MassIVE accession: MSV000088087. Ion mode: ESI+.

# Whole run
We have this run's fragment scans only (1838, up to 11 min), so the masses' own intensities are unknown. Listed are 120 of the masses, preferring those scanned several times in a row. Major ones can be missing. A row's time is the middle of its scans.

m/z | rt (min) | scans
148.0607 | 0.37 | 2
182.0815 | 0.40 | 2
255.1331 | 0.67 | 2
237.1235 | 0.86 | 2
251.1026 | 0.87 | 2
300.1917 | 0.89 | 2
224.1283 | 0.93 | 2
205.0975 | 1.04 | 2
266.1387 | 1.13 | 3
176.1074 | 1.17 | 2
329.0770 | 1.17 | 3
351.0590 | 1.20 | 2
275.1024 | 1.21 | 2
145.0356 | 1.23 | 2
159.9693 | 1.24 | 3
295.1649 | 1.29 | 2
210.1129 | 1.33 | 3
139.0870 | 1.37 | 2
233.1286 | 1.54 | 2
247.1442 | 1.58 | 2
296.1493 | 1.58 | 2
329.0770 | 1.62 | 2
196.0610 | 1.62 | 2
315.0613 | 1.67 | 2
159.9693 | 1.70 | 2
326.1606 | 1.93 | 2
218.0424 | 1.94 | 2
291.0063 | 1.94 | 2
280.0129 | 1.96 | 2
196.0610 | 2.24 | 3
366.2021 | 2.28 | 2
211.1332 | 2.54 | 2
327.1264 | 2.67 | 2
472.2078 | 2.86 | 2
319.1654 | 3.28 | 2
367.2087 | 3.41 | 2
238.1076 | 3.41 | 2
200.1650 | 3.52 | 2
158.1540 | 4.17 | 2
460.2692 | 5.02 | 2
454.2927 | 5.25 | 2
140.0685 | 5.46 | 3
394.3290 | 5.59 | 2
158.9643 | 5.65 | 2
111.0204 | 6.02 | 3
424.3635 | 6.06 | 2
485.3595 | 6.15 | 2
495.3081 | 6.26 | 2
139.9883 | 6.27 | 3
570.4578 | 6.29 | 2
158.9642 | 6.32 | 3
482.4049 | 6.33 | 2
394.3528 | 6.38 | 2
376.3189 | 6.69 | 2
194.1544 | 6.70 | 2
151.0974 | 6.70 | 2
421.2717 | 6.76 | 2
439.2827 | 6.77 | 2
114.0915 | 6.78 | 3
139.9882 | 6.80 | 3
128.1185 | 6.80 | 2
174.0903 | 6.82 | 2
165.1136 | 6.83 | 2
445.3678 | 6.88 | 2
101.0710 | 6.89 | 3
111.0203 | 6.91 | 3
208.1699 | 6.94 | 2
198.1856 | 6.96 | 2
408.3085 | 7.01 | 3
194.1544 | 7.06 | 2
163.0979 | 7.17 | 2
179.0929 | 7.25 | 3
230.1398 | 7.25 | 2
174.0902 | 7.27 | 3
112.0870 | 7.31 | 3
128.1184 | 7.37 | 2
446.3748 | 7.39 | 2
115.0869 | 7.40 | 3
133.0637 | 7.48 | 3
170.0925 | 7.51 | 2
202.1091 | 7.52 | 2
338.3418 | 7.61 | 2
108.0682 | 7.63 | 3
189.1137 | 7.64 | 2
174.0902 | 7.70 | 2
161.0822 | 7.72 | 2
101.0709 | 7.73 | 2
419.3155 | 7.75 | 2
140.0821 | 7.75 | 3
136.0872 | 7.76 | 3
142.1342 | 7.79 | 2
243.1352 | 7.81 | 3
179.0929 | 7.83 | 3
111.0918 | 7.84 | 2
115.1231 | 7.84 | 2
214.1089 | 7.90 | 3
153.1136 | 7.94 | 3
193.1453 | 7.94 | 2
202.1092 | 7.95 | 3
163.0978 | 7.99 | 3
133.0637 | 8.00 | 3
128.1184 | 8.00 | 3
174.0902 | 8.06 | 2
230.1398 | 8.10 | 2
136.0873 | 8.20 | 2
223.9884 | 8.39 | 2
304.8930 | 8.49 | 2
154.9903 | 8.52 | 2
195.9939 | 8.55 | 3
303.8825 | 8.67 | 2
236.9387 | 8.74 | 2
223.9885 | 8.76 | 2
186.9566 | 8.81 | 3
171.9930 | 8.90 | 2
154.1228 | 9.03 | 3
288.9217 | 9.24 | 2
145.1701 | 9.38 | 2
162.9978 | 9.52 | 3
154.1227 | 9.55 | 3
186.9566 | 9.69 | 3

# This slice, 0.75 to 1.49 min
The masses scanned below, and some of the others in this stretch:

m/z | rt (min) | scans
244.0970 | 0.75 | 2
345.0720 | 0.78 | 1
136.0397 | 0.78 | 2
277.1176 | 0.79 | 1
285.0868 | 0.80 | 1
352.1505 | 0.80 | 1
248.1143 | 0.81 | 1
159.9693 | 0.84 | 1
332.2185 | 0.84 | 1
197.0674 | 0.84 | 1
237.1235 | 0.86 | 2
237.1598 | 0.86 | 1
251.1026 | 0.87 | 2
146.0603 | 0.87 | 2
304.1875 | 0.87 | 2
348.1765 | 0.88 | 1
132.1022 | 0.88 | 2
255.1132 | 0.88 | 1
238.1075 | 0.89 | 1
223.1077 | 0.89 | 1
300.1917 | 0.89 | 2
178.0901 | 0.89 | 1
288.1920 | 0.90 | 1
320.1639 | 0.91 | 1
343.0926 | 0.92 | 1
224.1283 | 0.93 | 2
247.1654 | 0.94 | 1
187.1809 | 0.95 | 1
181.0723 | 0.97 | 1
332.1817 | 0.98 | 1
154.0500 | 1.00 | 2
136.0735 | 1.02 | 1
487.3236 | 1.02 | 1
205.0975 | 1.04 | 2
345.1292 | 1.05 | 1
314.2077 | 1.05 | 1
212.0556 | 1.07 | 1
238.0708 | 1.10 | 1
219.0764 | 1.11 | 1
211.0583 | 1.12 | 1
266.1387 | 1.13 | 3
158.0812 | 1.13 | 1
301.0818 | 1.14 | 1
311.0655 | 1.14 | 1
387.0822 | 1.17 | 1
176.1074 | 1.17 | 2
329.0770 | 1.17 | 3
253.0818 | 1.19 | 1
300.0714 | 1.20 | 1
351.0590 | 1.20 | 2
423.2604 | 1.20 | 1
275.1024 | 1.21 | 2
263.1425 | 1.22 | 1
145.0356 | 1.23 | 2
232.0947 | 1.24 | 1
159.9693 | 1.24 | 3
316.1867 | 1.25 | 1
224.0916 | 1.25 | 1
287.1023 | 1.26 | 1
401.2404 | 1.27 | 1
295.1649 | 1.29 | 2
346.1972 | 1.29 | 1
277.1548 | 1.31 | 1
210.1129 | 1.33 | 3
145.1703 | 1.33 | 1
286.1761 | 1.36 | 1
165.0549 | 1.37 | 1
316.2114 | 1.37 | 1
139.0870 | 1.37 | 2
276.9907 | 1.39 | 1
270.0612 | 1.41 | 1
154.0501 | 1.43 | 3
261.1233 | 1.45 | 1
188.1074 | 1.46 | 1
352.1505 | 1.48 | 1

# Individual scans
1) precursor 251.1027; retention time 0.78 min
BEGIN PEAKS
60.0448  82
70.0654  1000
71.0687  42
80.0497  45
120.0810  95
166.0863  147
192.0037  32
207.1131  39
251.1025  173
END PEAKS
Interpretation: Likely formula C12H14N2O4 ([M+H]+, ion C12H15N2O4+).
Peak formulas, by exact mass: m/z 60.0448 C2H6NO+ | m/z 70.0654 C4H8N+ | m/z 80.0497 C5H6N+ | m/z 120.0810 C8H10N+ | m/z 166.0863 C9H12NO2+ | m/z 251.1025 precursor
Candidates for C12H14N2O4 [M+H]+, with the chance of each: O=C(O)c1cc(NC(=O)C2CCCN2)ccc1O (0.12) | none of these (0.88)

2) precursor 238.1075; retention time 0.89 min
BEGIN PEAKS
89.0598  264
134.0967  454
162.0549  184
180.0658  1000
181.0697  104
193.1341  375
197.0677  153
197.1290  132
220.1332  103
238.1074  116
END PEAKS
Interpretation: Likely formula C12H15NO4 ([M+H]+, ion C12H16NO4+).
Peak formulas, by exact mass: m/z 89.0598 C4H9O2+ | m/z 134.0967 C9H12N+ | m/z 162.0549 C9H8NO2+ | m/z 180.0658 C9H10NO3+ | m/z 197.0677 C9H11NO4+• | m/z 238.1074 precursor
Candidates for C12H15NO4 [M+H]+, with the chance of each: CC(=O)CC(C)Nc1cc(C(=O)O)ccc1O (0.25) | none of these (0.75)

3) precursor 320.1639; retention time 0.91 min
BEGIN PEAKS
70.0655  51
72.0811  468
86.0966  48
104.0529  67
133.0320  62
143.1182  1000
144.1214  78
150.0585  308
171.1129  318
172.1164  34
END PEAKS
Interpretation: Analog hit: Leu-met | CSCCC(NC(=O)C(N)CC(C)C)C(=O)O | [M+H]+ | delta +57.0215 | +C2H3NO. Ion C13H26N3O4S+, neutral C13H25N3O4S. Treat the relationship as a lead only.
Peak formulas, by exact mass: m/z 70.0655 C4H8N+ | m/z 72.0811 C4H10N+ | m/z 86.0966 C5H12N+ | m/z 104.0529 C4H10NS+ | m/z 133.0320 C5H9O2S+ | m/z 143.1182 C7H15N2O+ | m/z 150.0585 C5H12NO2S+

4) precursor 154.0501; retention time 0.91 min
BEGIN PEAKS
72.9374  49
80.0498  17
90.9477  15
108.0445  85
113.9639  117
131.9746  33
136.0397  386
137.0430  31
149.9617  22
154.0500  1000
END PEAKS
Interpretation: Likely formula C7H7NO3 ([M+H]+, ion C7H8NO3+). Class: Benzene and substituted derivatives.
Peak formulas, by exact mass: m/z 80.0498 C5H6N+ | m/z 108.0445 C6H6NO+ | m/z 136.0397 C7H6NO2+ | m/z 154.0500 precursor
Candidates for C7H7NO3 [M+H]+, with the chance of each: 5-Aminosalicylic acid, Nc1ccc(O)c(C(=O)O)c1 (0.44) | Iso-maleimycin, O=C1NC(=O)C2=C1CC(O)C2 (0.06) | 2-Amino-5-hydroxybenzoic acid, Nc1ccc(O)cc1C(=O)O (0.06) | 3-Hydroxyanthranilic acid, Nc1c(O)cccc1C(=O)O (0.06) | none of these (0.38)

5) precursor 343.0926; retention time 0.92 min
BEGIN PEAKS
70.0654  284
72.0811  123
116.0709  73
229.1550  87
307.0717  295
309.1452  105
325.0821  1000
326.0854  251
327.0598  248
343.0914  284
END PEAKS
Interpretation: Composition C17H15N2O6+; not identified further.
Peak formulas, by exact mass: m/z 70.0654 C4H8N+ | m/z 307.0717 C17H11N2O4+ | m/z 325.0821 C17H13N2O5+ | m/z 343.0914 precursor

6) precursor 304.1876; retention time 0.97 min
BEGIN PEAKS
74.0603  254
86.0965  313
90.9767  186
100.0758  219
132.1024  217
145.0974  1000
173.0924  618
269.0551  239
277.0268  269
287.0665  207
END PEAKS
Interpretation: Likely formula C13H25N3O5 ([M+H]+, ion C13H26N3O5+).
Peak formulas, by exact mass: m/z 74.0603 C3H8NO+ | m/z 86.0965 C5H12N+ | m/z 100.0758 C5H10NO+ | m/z 132.1024 C6H14NO2+ | m/z 145.0974 C6H13N2O2+ | m/z 173.0924 C7H13N2O3+
Candidates for C13H25N3O5 [M+H]+, with the chance of each: Ala-Thr-Leu, CC(C)CC(NC(=O)C(NC(=O)C(C)N)C(C)O)C(=O)O (0.08) | Ala-Thr-Ile, CCC(C)C(NC(=O)C(NC(=O)C(C)N)C(C)O)C(=O)O (0.05) | none of these (0.87)

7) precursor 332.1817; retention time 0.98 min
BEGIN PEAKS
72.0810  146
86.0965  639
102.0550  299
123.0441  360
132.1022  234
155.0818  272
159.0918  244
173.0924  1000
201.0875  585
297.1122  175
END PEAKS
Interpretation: Likely formula C14H25N3O6 ([M+H]+, ion C14H26N3O6+).
Peak formulas, by exact mass: m/z 72.0810 C4H10N+ | m/z 86.0965 C5H12N+ | m/z 102.0550 C4H8NO2+ | m/z 123.0441 C7H7O2+ | m/z 132.1022 C6H14NO2+ | m/z 155.0818 C7H11N2O2+ | m/z 159.0918 C10H11N2+ | m/z 173.0924 C7H13N2O3+ | m/z 201.0875 C8H13N2O4+

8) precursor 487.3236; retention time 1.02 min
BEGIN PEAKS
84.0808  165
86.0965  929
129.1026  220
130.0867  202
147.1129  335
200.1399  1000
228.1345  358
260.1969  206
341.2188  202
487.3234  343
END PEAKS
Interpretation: Likely formula C22H42N6O6 ([M+H]+, ion C22H43N6O6+). Class: Polypeptides.
Peak formulas, by exact mass: m/z 84.0808 C5H10N+ | m/z 86.0965 C5H12N+ | m/z 129.1026 C6H13N2O+ | m/z 130.0867 C6H12NO2+ | m/z 147.1129 C6H15N2O2+ | m/z 200.1399 C9H18N3O2+ | m/z 228.1345 C10H18N3O3+ | m/z 260.1969 C12H26N3O3+ | m/z 341.2188 C16H29N4O4+ | m/z 487.3234 precursor

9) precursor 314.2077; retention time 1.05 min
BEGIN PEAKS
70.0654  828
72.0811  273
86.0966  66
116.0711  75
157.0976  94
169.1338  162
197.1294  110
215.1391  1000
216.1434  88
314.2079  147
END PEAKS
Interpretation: Likely formula C15H27N3O4 ([M+H]+, ion C15H28N3O4+).
Peak formulas, by exact mass: m/z 70.0654 C4H8N+ | m/z 72.0811 C4H10N+ | m/z 86.0966 C5H12N+ | m/z 116.0711 C5H10NO2+ | m/z 157.0976 C7H13N2O2+ | m/z 169.1338 C9H17N2O+ | m/z 197.1294 C10H17N2O2+ | m/z 215.1391 C10H19N2O3+ | m/z 314.2079 precursor
Candidates for C15H27N3O4 [M+H]+, with the chance of each: Val-Pro-Val, CC(C)C(N)C(=O)N1CCCC1C(=O)NC(C(=O)O)C(C)C (0.22) | Pro-Val-Val, CC(C)C(NC(=O)C(NC(=O)C1CCCN1)C(C)C)C(=O)O (0.08) | Val-Val-Pro, CC(C)C(N)C(=O)NC(C(=O)N1CCCC1C(=O)O)C(C)C (0.06) | none of these (0.64)

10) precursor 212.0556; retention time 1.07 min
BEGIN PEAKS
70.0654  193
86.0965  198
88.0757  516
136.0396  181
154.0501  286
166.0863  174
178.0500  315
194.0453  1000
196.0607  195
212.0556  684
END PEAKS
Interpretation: Likely formula C9H9NO5 ([M+H]+, ion C9H10NO5+).

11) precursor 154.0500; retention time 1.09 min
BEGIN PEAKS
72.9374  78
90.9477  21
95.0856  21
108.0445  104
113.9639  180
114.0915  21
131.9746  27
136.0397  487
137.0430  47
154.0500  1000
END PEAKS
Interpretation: Likely formula C7H7NO3 ([M+H]+, ion C7H8NO3+). Class: Benzene and substituted derivatives.
Peak formulas, by exact mass: m/z 108.0445 C6H6NO+ | m/z 136.0397 C7H6NO2+ | m/z 154.0500 precursor
Candidates for C7H7NO3 [M+H]+, with the chance of each: 5-Aminosalicylic acid, Nc1ccc(O)c(C(=O)O)c1 (0.22) | Iso-maleimycin, O=C1NC(=O)C2=C1CC(O)C2 (0.06) | 2-Amino-5-hydroxybenzoic acid, Nc1ccc(O)cc1C(=O)O (0.06) | 3-Hydroxyanthranilic acid, Nc1c(O)cccc1C(=O)O (0.06) | none of these (0.60)

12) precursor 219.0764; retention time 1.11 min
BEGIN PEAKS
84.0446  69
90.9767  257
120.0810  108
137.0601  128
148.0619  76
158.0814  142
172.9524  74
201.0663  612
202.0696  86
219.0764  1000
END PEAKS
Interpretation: Likely formula C11H10N2O3 ([M+H]+, ion C11H11N2O3+).
Peak formulas, by exact mass: m/z 84.0446 C4H6NO+ | m/z 120.0810 C8H10N+ | m/z 137.0601 C8H9O2+ | m/z 201.0663 C11H9N2O2+ | m/z 219.0764 precursor
Candidates for C11H10N2O3 [M+H]+, with the chance of each: 3,3-dihydroxy-1,2-dihydropyrrolo[2,1-b]quinazolin-9-one, O=c1c2ccccc2nc2n1CCC2(O)O (0.08) | Vasicinolone, O=c1c2cc(O)ccc2nc2n1CCC2O (0.06) | none of these (0.86)

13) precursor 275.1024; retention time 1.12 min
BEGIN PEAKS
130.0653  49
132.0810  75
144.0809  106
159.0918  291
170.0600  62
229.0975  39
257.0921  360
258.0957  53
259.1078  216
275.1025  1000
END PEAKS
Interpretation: Likely formula C14H14N2O4 ([M+H]+, ion C14H15N2O4+).
Peak formulas, by exact mass: m/z 130.0653 C9H8N+ | m/z 132.0810 C9H10N+ | m/z 144.0809 C10H10N+ | m/z 159.0918 C10H11N2+ | m/z 170.0600 C11H8NO+ | m/z 229.0975 C13H13N2O2+ | m/z 257.0921 C14H13N2O3+ | m/z 275.1025 precursor

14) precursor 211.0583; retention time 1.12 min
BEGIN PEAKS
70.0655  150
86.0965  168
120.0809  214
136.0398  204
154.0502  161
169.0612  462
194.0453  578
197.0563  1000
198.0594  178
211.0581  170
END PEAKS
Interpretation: Fragments with one fitting formula: 169.0612 C7H9N2O3+, 154.0502 C7H8NO3+. Formula: undetermined. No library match.

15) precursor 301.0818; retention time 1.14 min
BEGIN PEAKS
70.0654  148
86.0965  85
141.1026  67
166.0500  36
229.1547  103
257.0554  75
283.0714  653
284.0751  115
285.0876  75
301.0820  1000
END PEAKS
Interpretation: Likely formula C15H12N2O5 ([M+H]+, ion C15H13N2O5+).
Peak formulas, by exact mass: m/z 166.0500 C8H8NO3+ | m/z 257.0554 C13H9N2O4+ | m/z 283.0714 C15H11N2O4+ | m/z 301.0820 precursor
Candidates for C15H12N2O5 [M+H]+, with the chance of each: CN(C)c1ccc2nc3c(C(=O)O)cc(=O)c(O)c-3oc2c1 (0.45) | CC(=O)c1cc(N=Nc2ccc(O)c(C(=O)O)c2)ccc1O (0.09) | 5-[[4-(carboxymethyl)phenyl]diazenyl]-2-hydroxybenzoic acid, O=C(O)Cc1ccc(N=Nc2ccc(O)c(C(=O)O)c2)cc1 (0.07) | none of these (0.39)

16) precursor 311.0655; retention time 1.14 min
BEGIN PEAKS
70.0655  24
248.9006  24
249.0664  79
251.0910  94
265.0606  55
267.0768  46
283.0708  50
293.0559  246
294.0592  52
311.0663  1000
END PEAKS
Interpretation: Tentative composition C16H11N2O5+. This scan alone may not settle the call.
Peak formulas, by exact mass: m/z 249.0664 C15H9N2O2+ | m/z 265.0606 C15H9N2O3+ | m/z 267.0768 C15H11N2O3+ | m/z 283.0708 C15H11N2O4+ | m/z 293.0559 C16H9N2O4+ | m/z 311.0663 precursor

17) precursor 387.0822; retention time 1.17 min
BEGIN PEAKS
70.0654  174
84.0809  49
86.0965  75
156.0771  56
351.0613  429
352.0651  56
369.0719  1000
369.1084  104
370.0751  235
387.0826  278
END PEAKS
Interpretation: Likely formula C18H14N2O8 ([M+H]+, ion C18H15N2O8+).
Peak formulas, by exact mass: m/z 70.0654 C4H8N+ | m/z 351.0613 C18H11N2O6+ | m/z 369.0719 C18H13N2O7+ | m/z 387.0826 precursor

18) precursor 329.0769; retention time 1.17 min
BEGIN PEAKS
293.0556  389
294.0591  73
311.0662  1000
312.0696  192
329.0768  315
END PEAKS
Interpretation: Likely formula C16H12N2O6 ([M+H]+, ion C16H13N2O6+).
Peak formulas, by exact mass: m/z 293.0556 C16H9N2O4+ | m/z 311.0662 C16H11N2O5+ | m/z 329.0768 precursor
Candidates for C16H12N2O6 [M+H]+, with the chance of each: Actinocin, Cc1c2oc3c(C)ccc(C(=O)O)c3nc-2c(C(=O)O)c(N)c1=O (0.16) | O=C(O)c1cccc(N=CC=Nc2cccc(C(=O)O)c2O)c1O (0.10) | O=C(O)c1cc(N=CC=Nc2ccc(O)c(C(=O)O)c2)ccc1O (0.05) | O=C(O)c1ccc(N=CC=Nc2ccc(C(=O)O)c(O)c2)cc1O (0.04) | none of these (0.65)

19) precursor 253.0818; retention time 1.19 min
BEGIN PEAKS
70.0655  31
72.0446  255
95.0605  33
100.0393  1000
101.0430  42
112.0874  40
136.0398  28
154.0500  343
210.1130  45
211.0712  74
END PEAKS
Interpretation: Likely formula C11H12N2O5 ([M+H]+, ion C11H13N2O5+).
Peak formulas, by exact mass: m/z 72.0446 C3H6NO+ | m/z 100.0393 C4H6NO2+ | m/z 154.0500 C7H8NO3+ | m/z 211.0712 C9H11N2O4+
Candidates for C11H12N2O5 [M+H]+, with the chance of each: 5-[(2-acetamidoacetyl)amino]-2-hydroxybenzoic acid, CC(=O)NCC(=O)Nc1ccc(O)c(C(=O)O)c1 (0.25) | 2-[(2-acetamidoacetyl)amino]-5-hydroxybenzoic acid, CC(=O)NCC(=O)Nc1ccc(O)cc1C(=O)O (0.04) | none of these (0.71)

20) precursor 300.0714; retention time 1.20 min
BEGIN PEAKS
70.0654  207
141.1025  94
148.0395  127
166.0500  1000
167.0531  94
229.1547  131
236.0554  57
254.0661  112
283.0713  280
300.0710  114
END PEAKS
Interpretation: Likely formula C12H13NO8 ([M+H]+, ion C12H14NO8+).
Peak formulas, by exact mass: m/z 70.0654 C4H8N+ | m/z 148.0395 C8H6NO2+ | m/z 166.0500 C8H8NO3+ | m/z 236.0554 C11H10NO5+ | m/z 254.0661 C11H12NO6+ | m/z 300.0710 precursor

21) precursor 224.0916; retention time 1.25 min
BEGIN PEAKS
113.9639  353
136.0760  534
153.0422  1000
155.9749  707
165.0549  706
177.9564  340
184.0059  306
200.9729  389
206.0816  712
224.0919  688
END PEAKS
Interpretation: Likely formula C11H13NO4 ([M+H]+, ion C11H14NO4+).

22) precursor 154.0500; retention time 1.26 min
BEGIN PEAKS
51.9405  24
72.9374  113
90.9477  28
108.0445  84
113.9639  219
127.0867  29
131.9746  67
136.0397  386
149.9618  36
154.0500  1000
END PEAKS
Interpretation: Likely formula C7H7NO3 ([M+H]+, ion C7H8NO3+). Class: Benzene and substituted derivatives.
Peak formulas, by exact mass: m/z 108.0445 C6H6NO+ | m/z 136.0397 C7H6NO2+ | m/z 154.0500 precursor
Candidates for C7H7NO3 [M+H]+, with the chance of each: 5-Aminosalicylic acid, Nc1ccc(O)c(C(=O)O)c1 (0.44) | Iso-maleimycin, O=C1NC(=O)C2=C1CC(O)C2 (0.06) | 2-Amino-5-hydroxybenzoic acid, Nc1ccc(O)cc1C(=O)O (0.06) | 3-Hydroxyanthranilic acid, Nc1c(O)cccc1C(=O)O (0.06) | none of these (0.38)

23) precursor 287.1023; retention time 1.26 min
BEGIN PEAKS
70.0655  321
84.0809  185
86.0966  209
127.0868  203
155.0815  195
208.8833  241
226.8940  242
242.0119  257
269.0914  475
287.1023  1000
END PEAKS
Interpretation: Neutral losses: H2O to 269.0914. Fragments with one fitting formula: 155.0815 C7H11N2O2+, 127.0868 C6H11N2O+, 86.0966 C5H12N+, 84.0809 C5H10N+, 70.0655 C4H8N+. Formula: undetermined. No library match.

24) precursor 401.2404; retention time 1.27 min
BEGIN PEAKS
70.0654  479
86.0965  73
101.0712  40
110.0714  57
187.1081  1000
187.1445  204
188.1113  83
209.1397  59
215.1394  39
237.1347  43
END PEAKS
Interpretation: Likely formula C18H32N4O6 ([M+H]+, ion C18H33N4O6+). Class: Polypeptides.
Peak formulas, by exact mass: m/z 70.0654 C4H8N+ | m/z 86.0965 C5H12N+ | m/z 110.0714 C5H8N3+ | m/z 187.1081 C8H15N2O3+ | m/z 187.1445 C9H19N2O2+ | m/z 209.1397 C10H17N4O+ | m/z 237.1347 C11H17N4O2+
Candidates for C18H32N4O6 [M+H]+, with the chance of each: CCC(C)C(NC(=O)C(N)C(C)O)C(=O)N1CCCC1C(=O)NC(C)C(=O)O (in silico) (0.08) | CC(C)CC(NC(=O)C(N)C(C)O)C(=O)N1CCCC1C(=O)NC(C)C(=O)O (in silico) (0.06) | none of these (0.86)

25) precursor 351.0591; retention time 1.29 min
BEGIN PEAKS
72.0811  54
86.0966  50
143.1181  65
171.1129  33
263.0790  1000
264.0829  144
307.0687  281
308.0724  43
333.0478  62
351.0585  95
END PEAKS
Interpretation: Elutes with scan 18, and the two masses fit one molecule, C16H12N2O6, as [M+H]+ there and [M+Na]+ here. That would make the ion C16H12N2NaO6+.
Peak formulas, by exact mass: m/z 263.0790 C14H12N2NaO2+ | m/z 307.0687 C15H12N2NaO4+ | m/z 333.0478 C16H10N2NaO5+ | m/z 351.0585 precursor

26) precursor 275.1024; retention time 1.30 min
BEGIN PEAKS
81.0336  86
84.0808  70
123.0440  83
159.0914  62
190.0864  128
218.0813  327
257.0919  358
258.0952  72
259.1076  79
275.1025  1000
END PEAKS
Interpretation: Tentative composition C14H15N2O4+.
Peak formulas, by exact mass: m/z 81.0336 C5H5O+ | m/z 84.0808 C5H10N+ | m/z 123.0440 C7H7O2+ | m/z 159.0914 C10H11N2+ | m/z 190.0864 C11H12NO2+ | m/z 218.0813 C12H12NO3+ | m/z 257.0919 C14H13N2O3+ | m/z 275.1025 precursor

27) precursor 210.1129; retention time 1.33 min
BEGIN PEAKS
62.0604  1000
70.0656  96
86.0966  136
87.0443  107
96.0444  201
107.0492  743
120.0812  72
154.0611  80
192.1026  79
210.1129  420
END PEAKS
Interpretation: Likely formula C11H15NO3 ([M+H]+, ion C11H16NO3+).
Peak formulas, by exact mass: m/z 62.0604 C2H8NO+ | m/z 70.0656 C4H8N+ | m/z 86.0966 C5H12N+ | m/z 87.0443 C4H7O2+ | m/z 96.0444 C5H6NO+ | m/z 107.0492 C7H7O+ | m/z 120.0812 C8H10N+ | m/z 192.1026 C11H14NO2+ | m/z 210.1129 precursor
Candidates for C11H15NO3 [M+H]+, with the chance of each: N-(2-hydroxyethyl)-3-(4-hydroxyphenyl)propanamide, O=C(CCc1ccc(O)cc1)NCCO (0.28) | NCCOC(=O)CCc1ccc(O)cc1 (in silico) (0.11) | none of these (0.61)

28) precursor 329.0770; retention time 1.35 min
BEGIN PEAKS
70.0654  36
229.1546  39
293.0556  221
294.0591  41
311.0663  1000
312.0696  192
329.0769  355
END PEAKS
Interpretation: Likely formula C16H12N2O6 ([M+H]+, ion C16H13N2O6+).
Peak formulas, by exact mass: m/z 293.0556 C16H9N2O4+ | m/z 311.0663 C16H11N2O5+ | m/z 329.0769 precursor
Candidates for C16H12N2O6 [M+H]+, with the chance of each: Actinocin, Cc1c2oc3c(C)ccc(C(=O)O)c3nc-2c(C(=O)O)c(N)c1=O (0.16) | O=C(O)c1cccc(N=CC=Nc2cccc(C(=O)O)c2O)c1O (0.10) | O=C(O)c1cc(N=CC=Nc2ccc(O)c(C(=O)O)c2)ccc1O (0.05) | O=C(O)c1ccc(N=CC=Nc2ccc(C(=O)O)c(O)c2)cc1O (0.04) | none of these (0.65)

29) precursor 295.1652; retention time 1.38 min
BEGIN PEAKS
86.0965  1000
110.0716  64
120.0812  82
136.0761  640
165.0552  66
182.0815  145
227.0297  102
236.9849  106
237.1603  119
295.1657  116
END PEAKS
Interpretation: H-Leu-Tyr-OH, CC(C)CC(N)C(=O)NC(Cc1ccc(O)cc1)C(=O)O or a close isomer (C15H22N2O4, [M+H]+). Class: Carboxylic acids and derivatives.
Peak formulas, by exact mass: m/z 86.0965 C5H12N+ | m/z 120.0812 C8H10N+ | m/z 136.0761 C8H10NO+ | m/z 165.0552 C9H9O3+ | m/z 182.0815 C9H12NO3+ | m/z 237.1603 C13H21N2O2+ | m/z 295.1657 precursor
Candidates for C15H22N2O4 [M+H]+, with the chance of each: H-Leu-Tyr-OH, CC(C)CC(N)C(=O)NC(Cc1ccc(O)cc1)C(=O)O (0.22) | Ile-Tyr, CCC(C)C(N)C(=O)NC(Cc1ccc(O)cc1)C(=O)O (0.07) | none of these (0.71)

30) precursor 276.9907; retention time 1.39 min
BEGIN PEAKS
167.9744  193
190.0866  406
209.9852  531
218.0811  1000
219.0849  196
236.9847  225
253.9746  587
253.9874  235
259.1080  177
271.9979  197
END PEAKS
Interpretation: Formula: undetermined. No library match.

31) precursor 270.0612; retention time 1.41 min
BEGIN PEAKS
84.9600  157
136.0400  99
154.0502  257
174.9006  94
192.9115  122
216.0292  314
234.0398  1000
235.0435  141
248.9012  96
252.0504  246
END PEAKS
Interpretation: Neutral losses: H2O to 252.0504, 2 H2O to 234.0398, 3 H2O to 216.0292. Formula candidates: C11H12NO7+ 0.92. If right, neutral C11H11NO7, [M+H]+. If C11H12NO7+: peaks explained: 252.0504 C11H10NO6+, 234.0398 C11H8NO5+, 216.0292 C11H6NO4+, 154.0502 C7H8NO3+, 136.0400 C7H6NO2+. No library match.

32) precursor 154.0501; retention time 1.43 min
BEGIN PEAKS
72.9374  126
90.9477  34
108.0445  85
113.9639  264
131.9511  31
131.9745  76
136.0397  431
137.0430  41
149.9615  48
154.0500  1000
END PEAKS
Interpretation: Likely formula C7H7NO3 ([M+H]+, ion C7H8NO3+). Class: Benzene and substituted derivatives.
Peak formulas, by exact mass: m/z 108.0445 C6H6NO+ | m/z 136.0397 C7H6NO2+ | m/z 154.0500 precursor
Candidates for C7H7NO3 [M+H]+, with the chance of each: 5-Aminosalicylic acid, Nc1ccc(O)c(C(=O)O)c1 (0.44) | Iso-maleimycin, O=C1NC(=O)C2=C1CC(O)C2 (0.06) | 2-Amino-5-hydroxybenzoic acid, Nc1ccc(O)cc1C(=O)O (0.06) | 3-Hydroxyanthranilic acid, Nc1c(O)cccc1C(=O)O (0.06) | none of these (0.38)

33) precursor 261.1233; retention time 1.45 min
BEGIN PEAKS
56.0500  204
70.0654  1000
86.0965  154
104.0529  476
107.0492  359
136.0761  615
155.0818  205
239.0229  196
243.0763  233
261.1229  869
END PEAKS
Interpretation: cyclo(tyrosyl-prolyl), O=C1NC(Cc2ccc(O)cc2)C(=O)N2CCCC12 or a close isomer (C14H16N2O3, [M+H]+). Class: Carboxylic acids and derivatives.
Peak formulas, by exact mass: m/z 56.0500 C3H6N+ | m/z 70.0654 C4H8N+ | m/z 86.0965 C5H12N+ | m/z 107.0492 C7H7O+ | m/z 136.0761 C8H10NO+ | m/z 155.0818 C7H11N2O2+ | m/z 261.1229 precursor

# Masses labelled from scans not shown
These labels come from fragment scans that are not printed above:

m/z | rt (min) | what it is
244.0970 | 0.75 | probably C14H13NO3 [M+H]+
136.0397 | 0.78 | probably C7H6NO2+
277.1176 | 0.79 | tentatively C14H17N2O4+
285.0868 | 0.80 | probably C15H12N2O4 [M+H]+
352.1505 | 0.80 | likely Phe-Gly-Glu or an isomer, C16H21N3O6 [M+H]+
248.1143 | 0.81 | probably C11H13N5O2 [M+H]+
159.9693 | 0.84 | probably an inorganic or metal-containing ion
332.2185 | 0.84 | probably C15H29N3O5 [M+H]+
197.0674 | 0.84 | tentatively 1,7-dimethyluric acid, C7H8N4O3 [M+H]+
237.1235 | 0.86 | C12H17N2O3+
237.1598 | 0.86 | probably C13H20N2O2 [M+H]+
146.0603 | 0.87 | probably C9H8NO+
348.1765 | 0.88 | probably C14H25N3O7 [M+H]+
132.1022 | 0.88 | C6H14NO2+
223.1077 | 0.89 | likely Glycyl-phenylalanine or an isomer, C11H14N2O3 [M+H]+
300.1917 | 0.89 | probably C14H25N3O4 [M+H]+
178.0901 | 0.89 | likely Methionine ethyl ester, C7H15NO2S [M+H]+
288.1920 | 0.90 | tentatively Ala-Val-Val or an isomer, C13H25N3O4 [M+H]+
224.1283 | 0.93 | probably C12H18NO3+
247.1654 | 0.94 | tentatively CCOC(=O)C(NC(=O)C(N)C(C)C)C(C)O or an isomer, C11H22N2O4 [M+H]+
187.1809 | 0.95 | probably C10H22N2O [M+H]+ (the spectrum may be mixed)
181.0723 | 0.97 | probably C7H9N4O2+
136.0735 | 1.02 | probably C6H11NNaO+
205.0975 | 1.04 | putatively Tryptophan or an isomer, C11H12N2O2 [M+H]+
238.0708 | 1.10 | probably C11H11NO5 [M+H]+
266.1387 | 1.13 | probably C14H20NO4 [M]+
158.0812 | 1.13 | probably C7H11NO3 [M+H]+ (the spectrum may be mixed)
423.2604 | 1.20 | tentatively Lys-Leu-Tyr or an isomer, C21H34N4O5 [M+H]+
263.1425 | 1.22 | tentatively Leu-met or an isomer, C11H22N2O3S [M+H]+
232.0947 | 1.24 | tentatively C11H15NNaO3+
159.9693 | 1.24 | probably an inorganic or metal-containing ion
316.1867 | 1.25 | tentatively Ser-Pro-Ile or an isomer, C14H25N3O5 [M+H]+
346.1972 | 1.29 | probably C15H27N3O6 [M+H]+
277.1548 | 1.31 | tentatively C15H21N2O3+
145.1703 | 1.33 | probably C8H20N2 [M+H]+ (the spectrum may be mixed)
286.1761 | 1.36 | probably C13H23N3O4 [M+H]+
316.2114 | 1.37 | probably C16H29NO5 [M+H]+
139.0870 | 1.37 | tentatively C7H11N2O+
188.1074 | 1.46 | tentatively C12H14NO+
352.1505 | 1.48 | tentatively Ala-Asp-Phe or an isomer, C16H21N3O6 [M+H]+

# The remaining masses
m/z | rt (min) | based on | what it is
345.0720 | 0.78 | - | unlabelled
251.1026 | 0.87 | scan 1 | probably C12H14N2O4 [M+H]+
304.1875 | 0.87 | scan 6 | probably C13H25N3O5 [M+H]+
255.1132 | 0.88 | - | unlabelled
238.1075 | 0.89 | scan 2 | probably C12H15NO4 [M+H]+
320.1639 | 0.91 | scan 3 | probably C13H25N3O4S [M+H]+
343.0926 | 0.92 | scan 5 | C17H15N2O6+
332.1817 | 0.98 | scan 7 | probably C14H25N3O6 [M+H]+
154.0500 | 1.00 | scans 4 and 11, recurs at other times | probably C7H7NO3 [M+H]+ (perhaps background, or a peak's tail)
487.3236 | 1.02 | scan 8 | probably C22H42N6O6 [M+H]+
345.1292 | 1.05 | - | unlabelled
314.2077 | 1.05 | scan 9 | probably C15H27N3O4 [M+H]+
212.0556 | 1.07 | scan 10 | probably C9H9NO5 [M+H]+
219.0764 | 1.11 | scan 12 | probably C11H10N2O3 [M+H]+
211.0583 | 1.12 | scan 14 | unlabelled
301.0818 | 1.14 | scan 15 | probably C15H12N2O5 [M+H]+
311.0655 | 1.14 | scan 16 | tentatively C16H11N2O5+
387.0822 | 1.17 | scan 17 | probably C18H14N2O8 [M+H]+
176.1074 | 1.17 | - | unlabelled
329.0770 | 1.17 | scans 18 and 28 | probably C16H12N2O6 [M+H]+
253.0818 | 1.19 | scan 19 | probably C11H12N2O5 [M+H]+
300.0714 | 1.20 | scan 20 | probably C12H13NO8 [M+H]+
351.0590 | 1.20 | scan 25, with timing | probably [M+Na]+ of the molecule that gives 329.0770 (C16H12N2O6)
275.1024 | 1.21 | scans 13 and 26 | probably C14H14N2O4 [M+H]+
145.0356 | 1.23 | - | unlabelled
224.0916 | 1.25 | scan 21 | probably C11H13NO4 [M+H]+
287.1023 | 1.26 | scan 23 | unlabelled
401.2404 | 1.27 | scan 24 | probably C18H32N4O6 [M+H]+
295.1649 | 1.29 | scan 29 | H-Leu-Tyr-OH or an isomer, C15H22N2O4 [M+H]+
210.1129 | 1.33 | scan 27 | probably C11H15NO3 [M+H]+
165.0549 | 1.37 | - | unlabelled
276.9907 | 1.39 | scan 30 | unlabelled
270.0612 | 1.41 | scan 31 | unlabelled
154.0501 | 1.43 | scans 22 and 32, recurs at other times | probably C7H7NO3 [M+H]+ (perhaps background, or a peak's tail)
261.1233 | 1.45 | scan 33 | cyclo(tyrosyl-prolyl) or an isomer, C14H16N2O3 [M+H]+

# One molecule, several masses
- At 1.17 min, 2 masses probably come from one molecule, C16H12N2O6: 329.0770 [M+H]+ and 351.0590 [M+Na]+.